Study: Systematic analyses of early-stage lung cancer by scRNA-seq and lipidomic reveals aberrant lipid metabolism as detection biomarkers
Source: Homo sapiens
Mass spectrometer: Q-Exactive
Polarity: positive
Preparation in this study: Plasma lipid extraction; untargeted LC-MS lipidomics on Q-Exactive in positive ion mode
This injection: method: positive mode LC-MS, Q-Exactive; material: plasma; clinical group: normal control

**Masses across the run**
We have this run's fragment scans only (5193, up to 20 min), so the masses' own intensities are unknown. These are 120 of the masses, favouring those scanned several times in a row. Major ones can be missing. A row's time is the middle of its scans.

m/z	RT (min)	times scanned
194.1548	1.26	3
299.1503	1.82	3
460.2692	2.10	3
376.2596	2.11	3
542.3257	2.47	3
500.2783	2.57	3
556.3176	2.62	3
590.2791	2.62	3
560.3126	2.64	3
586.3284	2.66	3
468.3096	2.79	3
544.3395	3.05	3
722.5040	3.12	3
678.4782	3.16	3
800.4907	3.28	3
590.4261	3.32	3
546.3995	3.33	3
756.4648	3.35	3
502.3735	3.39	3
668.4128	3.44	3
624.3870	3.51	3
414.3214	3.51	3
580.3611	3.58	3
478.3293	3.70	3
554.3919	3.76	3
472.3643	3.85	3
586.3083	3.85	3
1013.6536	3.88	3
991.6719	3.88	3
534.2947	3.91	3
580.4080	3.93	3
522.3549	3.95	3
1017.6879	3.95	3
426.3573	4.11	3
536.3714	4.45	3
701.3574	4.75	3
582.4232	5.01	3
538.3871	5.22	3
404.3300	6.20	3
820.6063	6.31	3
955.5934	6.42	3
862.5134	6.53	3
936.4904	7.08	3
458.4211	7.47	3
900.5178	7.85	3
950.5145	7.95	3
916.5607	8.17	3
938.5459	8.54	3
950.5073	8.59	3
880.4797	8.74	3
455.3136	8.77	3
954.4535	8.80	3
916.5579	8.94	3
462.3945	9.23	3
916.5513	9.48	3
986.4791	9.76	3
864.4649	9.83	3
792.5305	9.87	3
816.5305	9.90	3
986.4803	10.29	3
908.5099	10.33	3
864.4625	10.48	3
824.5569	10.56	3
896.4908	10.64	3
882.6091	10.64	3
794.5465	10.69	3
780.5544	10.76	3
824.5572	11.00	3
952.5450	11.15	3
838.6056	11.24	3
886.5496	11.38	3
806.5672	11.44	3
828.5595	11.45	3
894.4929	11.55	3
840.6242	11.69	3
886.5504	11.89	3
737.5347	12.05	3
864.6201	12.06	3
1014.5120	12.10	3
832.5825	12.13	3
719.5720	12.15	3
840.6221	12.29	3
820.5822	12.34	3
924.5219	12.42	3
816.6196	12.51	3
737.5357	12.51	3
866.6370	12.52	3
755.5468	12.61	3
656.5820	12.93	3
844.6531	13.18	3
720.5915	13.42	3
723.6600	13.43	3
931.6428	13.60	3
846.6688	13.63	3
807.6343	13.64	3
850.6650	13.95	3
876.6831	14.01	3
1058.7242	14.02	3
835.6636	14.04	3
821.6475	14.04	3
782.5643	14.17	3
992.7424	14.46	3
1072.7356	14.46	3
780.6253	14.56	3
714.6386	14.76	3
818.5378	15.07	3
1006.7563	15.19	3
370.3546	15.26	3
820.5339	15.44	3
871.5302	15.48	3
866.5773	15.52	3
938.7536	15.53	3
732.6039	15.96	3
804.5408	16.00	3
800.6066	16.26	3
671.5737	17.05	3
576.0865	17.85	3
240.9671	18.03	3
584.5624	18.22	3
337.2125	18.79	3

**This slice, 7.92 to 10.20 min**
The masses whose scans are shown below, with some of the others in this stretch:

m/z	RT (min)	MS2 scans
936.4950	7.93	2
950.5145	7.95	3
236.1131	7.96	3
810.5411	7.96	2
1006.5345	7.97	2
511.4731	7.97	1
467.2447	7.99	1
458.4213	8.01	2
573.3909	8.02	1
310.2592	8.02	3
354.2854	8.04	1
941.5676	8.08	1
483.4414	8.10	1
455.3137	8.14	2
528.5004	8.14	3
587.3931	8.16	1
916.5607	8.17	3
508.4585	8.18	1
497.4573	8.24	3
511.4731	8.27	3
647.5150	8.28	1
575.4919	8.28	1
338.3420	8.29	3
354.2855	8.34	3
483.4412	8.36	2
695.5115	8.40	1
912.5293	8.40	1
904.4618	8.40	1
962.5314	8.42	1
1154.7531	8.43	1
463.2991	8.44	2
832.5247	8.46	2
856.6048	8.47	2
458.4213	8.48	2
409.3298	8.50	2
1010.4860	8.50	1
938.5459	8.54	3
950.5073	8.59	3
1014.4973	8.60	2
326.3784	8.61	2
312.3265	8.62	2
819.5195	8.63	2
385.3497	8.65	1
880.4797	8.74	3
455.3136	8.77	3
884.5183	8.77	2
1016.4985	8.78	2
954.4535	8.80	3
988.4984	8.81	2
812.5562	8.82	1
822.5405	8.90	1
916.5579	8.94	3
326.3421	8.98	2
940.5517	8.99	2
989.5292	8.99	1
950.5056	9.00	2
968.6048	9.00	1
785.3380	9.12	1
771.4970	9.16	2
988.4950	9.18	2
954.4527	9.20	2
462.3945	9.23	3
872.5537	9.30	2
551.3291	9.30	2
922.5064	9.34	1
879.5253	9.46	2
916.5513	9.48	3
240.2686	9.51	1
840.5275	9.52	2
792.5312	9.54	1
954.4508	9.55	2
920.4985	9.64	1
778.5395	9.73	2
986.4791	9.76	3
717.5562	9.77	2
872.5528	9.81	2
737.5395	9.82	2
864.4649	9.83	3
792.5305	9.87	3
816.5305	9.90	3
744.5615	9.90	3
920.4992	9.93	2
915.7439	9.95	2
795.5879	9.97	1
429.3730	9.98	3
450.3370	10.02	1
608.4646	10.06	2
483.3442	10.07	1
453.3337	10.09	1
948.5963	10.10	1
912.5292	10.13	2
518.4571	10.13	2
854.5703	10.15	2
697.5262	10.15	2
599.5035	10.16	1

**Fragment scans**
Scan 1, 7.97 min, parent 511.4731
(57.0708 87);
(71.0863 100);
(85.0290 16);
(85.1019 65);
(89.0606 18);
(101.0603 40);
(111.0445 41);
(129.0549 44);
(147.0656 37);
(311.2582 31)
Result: Ion formula C32H63O4+; adduct and structure open. Likely class: Fatty Acyls.
Peak formulas, by exact mass: 311.2582 C19H35O3+; 147.0656 C6H11O4+; 129.0549 C6H9O3+; 111.0445 C6H7O2+; 101.0603 C5H9O2+; 85.1019 C6H13+; 85.0290 C4H5O2+; 71.0863 C5H11+; 57.0708 C4H9+

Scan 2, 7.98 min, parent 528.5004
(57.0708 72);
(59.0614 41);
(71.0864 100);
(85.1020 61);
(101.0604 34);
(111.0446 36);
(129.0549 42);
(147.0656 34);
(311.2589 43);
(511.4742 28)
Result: Ion formula C32H66NO4+; adduct and structure open. Likely class: Fatty Acyls.
Peak formulas, by exact mass: 511.4742 C32H63O4+ (NH3 lost); 147.0656 C6H11O4+; 129.0549 C6H9O3+; 111.0446 C6H7O2+; 101.0604 C5H9O2+; 85.1020 C6H13+; 71.0864 C5H11+; 57.0708 C4H9+

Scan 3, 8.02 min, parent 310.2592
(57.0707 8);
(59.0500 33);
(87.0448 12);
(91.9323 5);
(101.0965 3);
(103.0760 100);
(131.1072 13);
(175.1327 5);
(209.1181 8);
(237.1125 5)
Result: Ion C15H36NO5+, likely [M+NH4]+ of C15H32O5; structure open.
Peak formulas, by exact mass: 131.1072 C7H15O2+; 103.0760 C5H11O2+; 87.0448 C4H7O2+; 59.0500 C3H7O+; 57.0707 C4H9+
Ranked candidates for C15H32O5 [M+NH4]+: CCCCOCCOCCOCOCCOCCCC (in silico) 0.19; other 0.81

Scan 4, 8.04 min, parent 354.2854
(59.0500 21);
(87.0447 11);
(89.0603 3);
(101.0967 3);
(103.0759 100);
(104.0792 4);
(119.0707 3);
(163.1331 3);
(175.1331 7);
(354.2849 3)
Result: Ion C17H40NO6+, likely [M+NH4]+ of C17H36O6; structure open. Likely class: Organooxygen compounds.
Peak formulas, by exact mass: 354.2849 C17H40NO6+ (precursor); 175.1331 C9H19O3+; 103.0759 C5H11O2+; 87.0447 C4H7O2+; 59.0500 C3H7O+
Ranked candidates for C17H36O6 [M+NH4]+: CCCCOCCOCCOCOCCOCCOCCCC 0.42; other 0.58

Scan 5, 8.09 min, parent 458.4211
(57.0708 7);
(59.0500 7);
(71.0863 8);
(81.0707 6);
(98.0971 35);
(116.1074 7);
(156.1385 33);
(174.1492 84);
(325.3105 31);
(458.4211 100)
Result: Ion formula C27H56NO4+; adduct and structure open. Likely class: Fatty Acyls.
Peak formulas, by exact mass: 458.4211 C27H56NO4+ (precursor); 325.3105 C21H41O2+ (C6H15NO2 lost); 174.1492 C9H20NO2+; 156.1385 C9H18NO+; 116.1074 C6H14NO+; 98.0971 C6H12N+; 81.0707 C6H9+; 71.0863 C5H11+; 59.0500 C3H7O+; 57.0708 C4H9+

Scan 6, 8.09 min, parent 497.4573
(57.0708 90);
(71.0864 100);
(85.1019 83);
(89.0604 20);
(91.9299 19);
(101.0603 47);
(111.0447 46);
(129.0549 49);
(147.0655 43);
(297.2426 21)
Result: Ion formula C31H61O4+; adduct and structure open. Likely class: Fatty Acyls.
Peak formulas, by exact mass: 297.2426 C18H33O3+; 147.0655 C6H11O4+; 129.0549 C6H9O3+; 111.0447 C6H7O2+; 101.0603 C5H9O2+; 85.1019 C6H13+; 71.0864 C5H11+; 57.0708 C4H9+

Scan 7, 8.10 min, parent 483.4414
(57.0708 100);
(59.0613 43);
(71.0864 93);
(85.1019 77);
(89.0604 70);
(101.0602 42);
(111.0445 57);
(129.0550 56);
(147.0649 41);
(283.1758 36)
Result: Ion C30H59O4+, likely [M+H]+ of C30H58O4; structure open.
Peak formulas, by exact mass: 147.0649 C6H11O4+; 129.0550 C6H9O3+; 111.0445 C6H7O2+; 101.0602 C5H9O2+; 85.1019 C6H13+; 71.0864 C5H11+; 57.0708 C4H9+
Ranked candidates for C30H58O4 [M+H]+: bis(10-methylundecyl) hexanedioate, CC(C)CCCCCCCCCOC(=O)CCCCC(=O)OCCCCCCCCCC(C)C 0.24; didodecyl hexanedioate, CCCCCCCCCCCCOC(=O)CCCCC(=O)OCCCCCCCCCCCC 0.09; bis(2-ethyldecyl) hexanedioate, CCCCCCCCC(CC)COC(=O)CCCCC(=O)OCC(CC)CCCCCCCC 0.05; bis(2-butyloctyl) hexanedioate, CCCCCCC(CCCC)COC(=O)CCCCC(=O)OCC(CCCC)CCCCCC 0.04; other 0.58

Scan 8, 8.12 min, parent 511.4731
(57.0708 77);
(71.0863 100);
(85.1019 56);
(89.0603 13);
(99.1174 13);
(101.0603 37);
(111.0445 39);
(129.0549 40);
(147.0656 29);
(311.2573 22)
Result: Ion formula C32H63O4+; adduct and structure open. Likely class: Fatty Acyls.
Peak formulas, by exact mass: 147.0656 C6H11O4+; 129.0549 C6H9O3+; 111.0445 C6H7O2+; 101.0603 C5H9O2+; 99.1174 C7H15+; 85.1019 C6H13+; 71.0863 C5H11+; 57.0708 C4H9+

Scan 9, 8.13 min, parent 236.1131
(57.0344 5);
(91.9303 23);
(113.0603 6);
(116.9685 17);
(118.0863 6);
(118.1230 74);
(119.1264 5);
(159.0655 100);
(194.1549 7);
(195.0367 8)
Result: Ion formula C9H18NO6+; adduct and structure open.
Peak formulas, by exact mass: 159.0655 C7H11O4+ (C2H7NO2 lost); 113.0603 C6H9O2+ (C3H9NO4 lost); 57.0344 C3H5O+ (C6H13NO5 lost)

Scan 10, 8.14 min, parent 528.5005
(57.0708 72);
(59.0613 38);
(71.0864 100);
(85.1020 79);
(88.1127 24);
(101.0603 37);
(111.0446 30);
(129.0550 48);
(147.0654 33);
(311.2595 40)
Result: Ion formula C32H66NO4+; adduct and structure open. Likely class: Fatty Acyls.
Peak formulas, by exact mass: 147.0654 C6H11O4+; 129.0550 C6H9O3+; 111.0446 C6H7O2+; 101.0603 C5H9O2+; 85.1020 C6H13+; 71.0864 C5H11+; 57.0708 C4H9+

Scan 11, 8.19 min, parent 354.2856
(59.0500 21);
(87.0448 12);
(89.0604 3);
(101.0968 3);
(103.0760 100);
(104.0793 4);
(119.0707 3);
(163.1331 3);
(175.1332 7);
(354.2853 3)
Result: Ion C17H40NO6+, likely [M+NH4]+ of C17H36O6; structure open.
Peak formulas, by exact mass: 354.2853 C17H40NO6+ (precursor); 175.1332 C9H19O3+; 103.0760 C5H11O2+; 87.0448 C4H7O2+; 59.0500 C3H7O+
Ranked candidates for C17H36O6 [M+NH4]+: CCCCOCCOCCOCOCCOCCOCCCC 0.42; other 0.58

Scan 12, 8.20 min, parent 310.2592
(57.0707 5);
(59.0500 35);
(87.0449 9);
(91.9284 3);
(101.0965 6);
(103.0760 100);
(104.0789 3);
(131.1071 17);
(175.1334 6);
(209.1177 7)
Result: Ion C15H36NO5+, likely [M+NH4]+ of C15H32O5; structure open.
Peak formulas, by exact mass: 131.1071 C7H15O2+; 103.0760 C5H11O2+; 101.0965 C6H13O+; 87.0449 C4H7O2+; 59.0500 C3H7O+; 57.0707 C4H9+
Ranked candidates for C15H32O5 [M+NH4]+: CCCCOCCOCCOCOCCOCCCC (in silico) 0.19; other 0.81

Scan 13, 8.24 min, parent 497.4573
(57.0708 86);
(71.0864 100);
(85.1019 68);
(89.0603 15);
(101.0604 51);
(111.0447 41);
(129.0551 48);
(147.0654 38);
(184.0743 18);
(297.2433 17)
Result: Ion formula C31H61O4+; adduct and structure open. Likely class: Fatty Acyls.
Peak formulas, by exact mass: 297.2433 C18H33O3+; 147.0654 C6H11O4+; 129.0551 C6H9O3+; 111.0447 C6H7O2+; 101.0604 C5H9O2+; 85.1019 C6H13+; 71.0864 C5H11+; 57.0708 C4H9+

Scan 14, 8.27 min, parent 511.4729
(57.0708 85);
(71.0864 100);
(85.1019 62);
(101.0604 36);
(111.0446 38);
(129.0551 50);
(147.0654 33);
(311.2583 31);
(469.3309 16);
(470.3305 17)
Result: Ion formula C32H63O4+; adduct and structure open. Likely class: Fatty Acyls.
Peak formulas, by exact mass: 311.2583 C19H35O3+; 147.0654 C6H11O4+; 129.0551 C6H9O3+; 111.0446 C6H7O2+; 101.0604 C5H9O2+; 85.1019 C6H13+; 71.0864 C5H11+; 57.0708 C4H9+

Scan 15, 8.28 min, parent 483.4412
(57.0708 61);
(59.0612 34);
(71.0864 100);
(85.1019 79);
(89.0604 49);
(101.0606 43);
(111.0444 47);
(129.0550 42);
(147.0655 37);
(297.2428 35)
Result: Ion C30H59O4+, likely [M+H]+ of C30H58O4; structure open. Likely class: Fatty Acyls.
Peak formulas, by exact mass: 297.2428 C18H33O3+ (C12H26O lost); 147.0655 C6H11O4+; 129.0550 C6H9O3+; 111.0444 C6H7O2+; 101.0606 C5H9O2+; 85.1019 C6H13+; 71.0864 C5H11+; 57.0708 C4H9+
Ranked candidates for C30H58O4 [M+H]+: bis(10-methylundecyl) hexanedioate, CC(C)CCCCCCCCCOC(=O)CCCCC(=O)OCCCCCCCCCC(C)C 0.24; didodecyl hexanedioate, CCCCCCCCCCCCOC(=O)CCCCC(=O)OCCCCCCCCCCCC 0.09; bis(2-ethyldecyl) hexanedioate, CCCCCCCCC(CC)COC(=O)CCCCC(=O)OCC(CC)CCCCCCCC 0.05; bis(2-butyloctyl) hexanedioate, CCCCCCC(CCCC)COC(=O)CCCCC(=O)OCC(CCCC)CCCCCC 0.04; other 0.58

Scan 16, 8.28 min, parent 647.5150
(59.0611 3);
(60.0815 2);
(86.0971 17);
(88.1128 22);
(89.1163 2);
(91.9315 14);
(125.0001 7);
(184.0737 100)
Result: Lipid: SM 30:1;O2 (C35H71N2O6P, [M+H]+). Sum composition; the individual chains are not resolved.
Peak formulas, by exact mass: 125.0001 C2H6O4P+; 88.1128 C5H14N+; 86.0971 C5H12N+

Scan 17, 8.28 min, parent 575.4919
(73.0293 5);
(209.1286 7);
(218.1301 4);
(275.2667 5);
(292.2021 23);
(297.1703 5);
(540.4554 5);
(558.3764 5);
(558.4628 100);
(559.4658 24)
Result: Ion C34H63N4O3+, likely [M+NH4]+ of C34H59N3O3; structure open.
Peak formulas, by exact mass: 558.4628 C34H60N3O3+ (NH3 lost); 540.4554 C34H58N3O2+ (H2O + NH3 lost); 292.2021 C16H26N3O2+; 218.1301 C12H16N3O+; 209.1286 C11H17N2O2+; 73.0293 C3H5O2+
Ranked candidates for C34H59N3O3 [M+NH4]+: CCCCCCCCCCCCCCCCCC(=O)Nc1cc(NC(=O)C(C)(C)C)cc(NC(=O)C(C)(C)C)c1 (in silico) 0.17; other 0.83

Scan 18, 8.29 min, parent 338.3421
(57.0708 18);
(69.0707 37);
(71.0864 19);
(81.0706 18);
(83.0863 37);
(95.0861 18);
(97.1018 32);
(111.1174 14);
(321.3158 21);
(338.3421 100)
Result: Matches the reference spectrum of FA 22:1 amide: C22H43NO, ion [M+H]+.
Peak formulas, by exact mass: 338.3421 C22H44NO+ (precursor); 321.3158 C22H41O+ (NH3 lost); 111.1174 C8H15+; 97.1018 C7H13+; 95.0861 C7H11+; 83.0863 C6H11+; 81.0706 C6H9+; 71.0864 C5H11+; 69.0707 C5H9+; 57.0708 C4H9+

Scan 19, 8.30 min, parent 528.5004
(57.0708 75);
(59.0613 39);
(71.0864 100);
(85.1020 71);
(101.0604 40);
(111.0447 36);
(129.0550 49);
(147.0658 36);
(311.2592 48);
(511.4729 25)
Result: Ion formula C32H66NO4+; adduct and structure open.
Peak formulas, by exact mass: 511.4729 C32H63O4+ (NH3 lost); 147.0658 C6H11O4+; 129.0550 C6H9O3+; 111.0447 C6H7O2+; 101.0604 C5H9O2+; 85.1020 C6H13+; 71.0864 C5H11+; 57.0708 C4H9+

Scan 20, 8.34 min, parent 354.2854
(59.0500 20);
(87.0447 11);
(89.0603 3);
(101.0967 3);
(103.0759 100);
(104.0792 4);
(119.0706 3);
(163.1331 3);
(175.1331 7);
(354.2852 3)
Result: Ion C17H40NO6+, likely [M+NH4]+ of C17H36O6; structure open. Likely class: Organooxygen compounds.
Peak formulas, by exact mass: 354.2852 C17H40NO6+ (precursor); 175.1331 C9H19O3+; 103.0759 C5H11O2+; 87.0447 C4H7O2+; 59.0500 C3H7O+
Ranked candidates for C17H36O6 [M+NH4]+: CCCCOCCOCCOCOCCOCCOCCCC 0.42; other 0.58

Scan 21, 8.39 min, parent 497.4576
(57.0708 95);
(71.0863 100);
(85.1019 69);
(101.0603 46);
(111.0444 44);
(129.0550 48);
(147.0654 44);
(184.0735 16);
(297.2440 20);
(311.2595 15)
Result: Ion formula C31H61O4+; adduct and structure open.
Peak formulas, by exact mass: 311.2595 C19H35O3+ (C12H26O lost); 297.2440 C18H33O3+; 147.0654 C6H11O4+; 129.0550 C6H9O3+; 111.0444 C6H7O2+; 101.0603 C5H9O2+; 85.1019 C6H13+; 71.0863 C5H11+; 57.0708 C4H9+

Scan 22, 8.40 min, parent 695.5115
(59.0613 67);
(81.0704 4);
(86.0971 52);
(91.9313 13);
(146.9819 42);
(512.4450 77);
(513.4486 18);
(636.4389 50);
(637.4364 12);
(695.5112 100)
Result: Ion C37H73N2NaO6P+, likely [M+Na]+ of C37H73N2O6P; structure open. Likely class: Sphingolipids.
Peak formulas, by exact mass: 695.5112 C37H73N2NaO6P+ (precursor); 637.4364 C33H63N2NaO6P+ (C4H10 lost); 636.4389 C34H64NNaO6P+ (C3H9N lost); 512.4450 C32H59NNaO2+ (C5H14NO4P lost); 86.0971 C5H12N+; 81.0704 C6H9+; 59.0613 C2H7N2+

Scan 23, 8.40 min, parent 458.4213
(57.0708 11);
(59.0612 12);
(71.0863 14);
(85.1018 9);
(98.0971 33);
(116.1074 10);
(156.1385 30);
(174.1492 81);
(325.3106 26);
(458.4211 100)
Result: Ion formula C27H56NO4+; adduct and structure open. Likely class: Fatty Acyls.
Peak formulas, by exact mass: 458.4211 C27H56NO4+ (precursor); 325.3106 C21H41O2+ (C6H15NO2 lost); 174.1492 C9H20NO2+; 156.1385 C9H18NO+; 116.1074 C6H14NO+; 98.0971 C6H12N+; 85.1018 C6H13+; 71.0863 C5H11+; 57.0708 C4H9+
Ranked candidates for C27H55NO4 [M+H]+: CCCCCCCCCCCCCCCCCC(=O)OC(C)CN(CC(C)O)CC(C)O (in silico) 0.12; other 0.88

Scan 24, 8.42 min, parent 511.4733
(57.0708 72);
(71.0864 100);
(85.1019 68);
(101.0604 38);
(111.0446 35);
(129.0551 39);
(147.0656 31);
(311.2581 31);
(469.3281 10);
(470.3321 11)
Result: Ion formula C32H63O4+; adduct and structure open. Likely class: Fatty Acyls.
Peak formulas, by exact mass: 311.2581 C19H35O3+; 147.0656 C6H11O4+; 129.0551 C6H9O3+; 111.0446 C6H7O2+; 101.0604 C5H9O2+; 85.1019 C6H13+; 71.0864 C5H11+; 57.0708 C4H9+

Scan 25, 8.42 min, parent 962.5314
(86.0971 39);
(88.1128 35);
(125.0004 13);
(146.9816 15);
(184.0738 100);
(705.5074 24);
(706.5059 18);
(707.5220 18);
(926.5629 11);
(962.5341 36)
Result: Losses from the precursor: HCl to 926.5629. Low-mass fragments fit 88.1128 C5H14N+, 86.0971 C5H12N+.

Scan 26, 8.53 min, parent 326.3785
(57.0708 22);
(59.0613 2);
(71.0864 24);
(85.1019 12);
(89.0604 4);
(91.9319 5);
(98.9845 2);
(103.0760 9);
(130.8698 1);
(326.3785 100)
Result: Ion formula C22H48N+; adduct and structure open. Likely class: Organonitrogen compounds.
Peak formulas, by exact mass: 326.3785 C22H48N+ (precursor); 85.1019 C6H13+; 71.0864 C5H11+; 57.0708 C4H9+

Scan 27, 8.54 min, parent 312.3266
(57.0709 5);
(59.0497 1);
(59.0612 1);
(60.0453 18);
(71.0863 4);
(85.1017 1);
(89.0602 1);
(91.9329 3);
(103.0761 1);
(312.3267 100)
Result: Ion C20H42NO+, likely [M+H]+ of C20H41NO; structure open.
Peak formulas, by exact mass: 312.3267 C20H42NO+ (precursor); 85.1017 C6H13+; 71.0863 C5H11+; 60.0453 C2H6NO+; 59.0497 C3H7O+; 57.0709 C4H9+
Ranked candidates for C20H41NO [M+H]+: N-octadecylacetamide, CCCCCCCCCCCCCCCCCCNC(C)=O 0.55; other 0.45

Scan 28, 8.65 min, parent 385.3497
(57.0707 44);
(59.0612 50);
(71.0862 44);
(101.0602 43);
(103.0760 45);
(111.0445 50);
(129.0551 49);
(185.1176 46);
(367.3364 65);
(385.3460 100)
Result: Low-mass fragments fit 71.0862 C5H11+, 59.0612 C2H7N2+, 57.0707 C4H9+.

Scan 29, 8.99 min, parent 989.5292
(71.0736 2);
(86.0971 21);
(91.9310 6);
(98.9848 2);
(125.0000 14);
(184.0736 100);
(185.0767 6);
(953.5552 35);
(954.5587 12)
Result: Losses from the precursor: HCl to 953.5552. Low-mass fragments fit 86.0971 C5H12N+.

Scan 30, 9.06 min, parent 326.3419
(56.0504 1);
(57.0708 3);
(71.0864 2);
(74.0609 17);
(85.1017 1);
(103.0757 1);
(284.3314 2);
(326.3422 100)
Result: Ion C21H44NO+, likely [M+H]+ of C21H43NO; structure open.
Peak formulas, by exact mass: 326.3422 C21H44NO+ (precursor); 284.3314 C19H42N+ (C2H2O lost); 85.1017 C6H13+; 74.0609 C3H8NO+; 71.0864 C5H11+; 57.0708 C4H9+; 56.0504 C3H6N+
Ranked candidates for C21H43NO [M+H]+: N-methyl-N-octadecylacetamide, CCCCCCCCCCCCCCCCCCN(C)C(C)=O 0.48; other 0.52

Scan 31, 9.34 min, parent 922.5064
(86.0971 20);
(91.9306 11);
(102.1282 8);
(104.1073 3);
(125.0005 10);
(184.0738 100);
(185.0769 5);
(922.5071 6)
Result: Low-mass fragments fit 102.1282 C6H16N+, 86.0971 C5H12N+.

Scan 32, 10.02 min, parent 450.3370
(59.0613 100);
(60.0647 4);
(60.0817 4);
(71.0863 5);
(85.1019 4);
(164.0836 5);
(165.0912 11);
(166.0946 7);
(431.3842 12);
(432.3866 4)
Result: Low-mass fragments fit 71.0863 C5H11+, 59.0613 C2H7N2+.

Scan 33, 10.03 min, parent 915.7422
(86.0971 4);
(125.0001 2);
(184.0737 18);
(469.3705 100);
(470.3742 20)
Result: Ion formula probably C58H100NaO6+.

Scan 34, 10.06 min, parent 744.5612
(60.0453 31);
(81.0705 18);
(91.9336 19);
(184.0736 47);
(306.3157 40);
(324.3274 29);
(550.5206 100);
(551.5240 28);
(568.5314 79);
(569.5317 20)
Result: Losses from the precursor: C6H8O6 to 568.5314. Low-mass fragments fit 81.0705 C6H9+, 60.0453 C2H6NO+.

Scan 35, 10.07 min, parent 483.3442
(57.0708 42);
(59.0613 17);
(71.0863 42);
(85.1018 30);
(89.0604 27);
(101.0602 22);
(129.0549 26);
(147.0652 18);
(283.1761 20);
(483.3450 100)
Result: Tentatively 2-O-(8-methylnonyl) 1-O-undecyl benzene-1,2-dicarboxylate, CCCCCCCCCCCOC(=O)c1ccccc1C(=O)OCCCCCCCC(C)C or a related isomer (C29H48O4, [M+Na]+). This ion alone may not settle the call.
Peak formulas, by exact mass: 483.3450 C29H48NaO4+ (precursor); 147.0652 C6H11O4+; 129.0549 C6H9O3+; 101.0602 C5H9O2+; 85.1018 C6H13+; 71.0863 C5H11+; 57.0708 C4H9+

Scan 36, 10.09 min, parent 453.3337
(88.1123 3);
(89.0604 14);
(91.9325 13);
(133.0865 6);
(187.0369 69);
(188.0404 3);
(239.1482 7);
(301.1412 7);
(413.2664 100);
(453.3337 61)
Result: Ion formula probably C28H46NaO3+. This ion alone may not settle the call.

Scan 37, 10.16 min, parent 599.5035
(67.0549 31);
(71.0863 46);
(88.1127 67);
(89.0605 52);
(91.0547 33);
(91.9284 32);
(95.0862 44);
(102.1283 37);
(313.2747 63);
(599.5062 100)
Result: Ion formula probably C39H67O4+.
Peak formulas, by exact mass: 599.5062 C39H67O4+ (precursor); 313.2747 C19H37O3+; 95.0862 C7H11+; 91.0547 C7H7+; 71.0863 C5H11+; 67.0549 C5H7+

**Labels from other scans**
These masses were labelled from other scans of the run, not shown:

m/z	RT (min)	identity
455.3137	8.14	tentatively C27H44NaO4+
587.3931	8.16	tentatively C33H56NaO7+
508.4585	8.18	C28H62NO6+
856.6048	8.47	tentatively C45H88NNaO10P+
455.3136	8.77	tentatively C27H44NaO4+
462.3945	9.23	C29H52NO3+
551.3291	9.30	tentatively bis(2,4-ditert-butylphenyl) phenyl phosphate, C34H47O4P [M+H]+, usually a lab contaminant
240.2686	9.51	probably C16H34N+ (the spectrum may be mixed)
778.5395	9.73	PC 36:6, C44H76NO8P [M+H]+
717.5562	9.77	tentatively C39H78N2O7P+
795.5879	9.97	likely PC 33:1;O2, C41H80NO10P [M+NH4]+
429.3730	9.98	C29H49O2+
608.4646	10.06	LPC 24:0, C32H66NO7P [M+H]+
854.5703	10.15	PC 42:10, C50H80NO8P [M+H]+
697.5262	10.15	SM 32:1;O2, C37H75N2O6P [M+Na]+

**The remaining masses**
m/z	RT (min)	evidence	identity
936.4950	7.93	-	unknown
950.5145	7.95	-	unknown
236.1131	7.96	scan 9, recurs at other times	C9H18NO6+ (perhaps background, or a peak's tail)
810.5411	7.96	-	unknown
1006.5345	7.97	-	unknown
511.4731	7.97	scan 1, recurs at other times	C32H63O4+ (perhaps background, or a peak's tail)
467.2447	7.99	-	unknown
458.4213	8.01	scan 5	C27H56NO4+
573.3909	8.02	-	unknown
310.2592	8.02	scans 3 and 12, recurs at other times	probably C15H32O5 [M+NH4]+ (perhaps background, or a peak's tail)
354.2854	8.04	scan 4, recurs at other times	probably C17H36O6 [M+NH4]+ (perhaps background, or a peak's tail)
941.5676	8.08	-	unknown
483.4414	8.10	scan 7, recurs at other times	probably C30H58O4 [M+H]+ (perhaps background, or a peak's tail)
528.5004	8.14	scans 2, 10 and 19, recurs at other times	C32H66NO4+ (perhaps background, or a peak's tail)
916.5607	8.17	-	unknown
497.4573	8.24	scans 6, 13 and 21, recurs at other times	C31H61O4+ (perhaps background, or a peak's tail)
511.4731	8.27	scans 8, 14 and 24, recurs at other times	C32H63O4+ (perhaps background, or a peak's tail)
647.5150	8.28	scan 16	SM 30:1;O2, C35H71N2O6P [M+H]+
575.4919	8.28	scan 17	probably C34H59N3O3 [M+NH4]+
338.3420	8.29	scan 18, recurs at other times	putatively FA 22:1 amide, C22H43NO [M+H]+, usually a lab contaminant (perhaps background, or a peak's tail)
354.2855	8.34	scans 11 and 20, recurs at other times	probably C17H36O6 [M+NH4]+ (perhaps background, or a peak's tail)
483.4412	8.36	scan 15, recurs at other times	probably C30H58O4 [M+H]+ (perhaps background, or a peak's tail)
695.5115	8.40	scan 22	probably C37H73N2O6P [M+Na]+
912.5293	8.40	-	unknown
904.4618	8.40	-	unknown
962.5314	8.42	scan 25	unknown
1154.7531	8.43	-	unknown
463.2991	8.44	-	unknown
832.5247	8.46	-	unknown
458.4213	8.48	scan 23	C27H56NO4+
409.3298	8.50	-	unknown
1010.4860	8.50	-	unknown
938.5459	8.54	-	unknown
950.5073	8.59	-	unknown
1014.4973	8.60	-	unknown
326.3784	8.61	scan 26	C22H48N+
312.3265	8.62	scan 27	probably C20H41NO [M+H]+
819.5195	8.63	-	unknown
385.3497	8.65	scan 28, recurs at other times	unknown (perhaps background, or a peak's tail)
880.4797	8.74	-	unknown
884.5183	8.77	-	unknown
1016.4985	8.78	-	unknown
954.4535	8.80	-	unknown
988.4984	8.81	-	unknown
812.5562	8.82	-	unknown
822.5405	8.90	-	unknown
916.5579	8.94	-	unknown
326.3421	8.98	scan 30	probably C21H43NO [M+H]+
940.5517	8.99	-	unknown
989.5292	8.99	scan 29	unknown
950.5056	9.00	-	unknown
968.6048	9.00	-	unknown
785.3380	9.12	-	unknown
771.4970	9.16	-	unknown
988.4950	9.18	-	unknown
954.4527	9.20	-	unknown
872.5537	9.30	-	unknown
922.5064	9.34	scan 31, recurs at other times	unknown (perhaps background, or a peak's tail)
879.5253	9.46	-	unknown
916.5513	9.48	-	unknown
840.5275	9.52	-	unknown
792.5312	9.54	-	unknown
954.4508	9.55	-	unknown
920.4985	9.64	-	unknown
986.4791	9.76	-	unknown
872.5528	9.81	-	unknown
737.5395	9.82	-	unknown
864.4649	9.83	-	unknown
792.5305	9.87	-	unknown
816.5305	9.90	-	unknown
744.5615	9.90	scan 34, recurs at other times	unknown (perhaps background, or a peak's tail)
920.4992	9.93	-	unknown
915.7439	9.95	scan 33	tentatively C58H100NaO6+
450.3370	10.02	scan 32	unknown
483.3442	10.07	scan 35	tentatively 2-O-(8-methylnonyl) 1-O-undecyl benzene-1,2-dicarboxylate or an isomer, C29H48O4 [M+Na]+, usually a lab contaminant
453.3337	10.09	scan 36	tentatively C28H46NaO3+
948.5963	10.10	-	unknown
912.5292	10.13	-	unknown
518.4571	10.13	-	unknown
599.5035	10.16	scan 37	tentatively C39H67O4+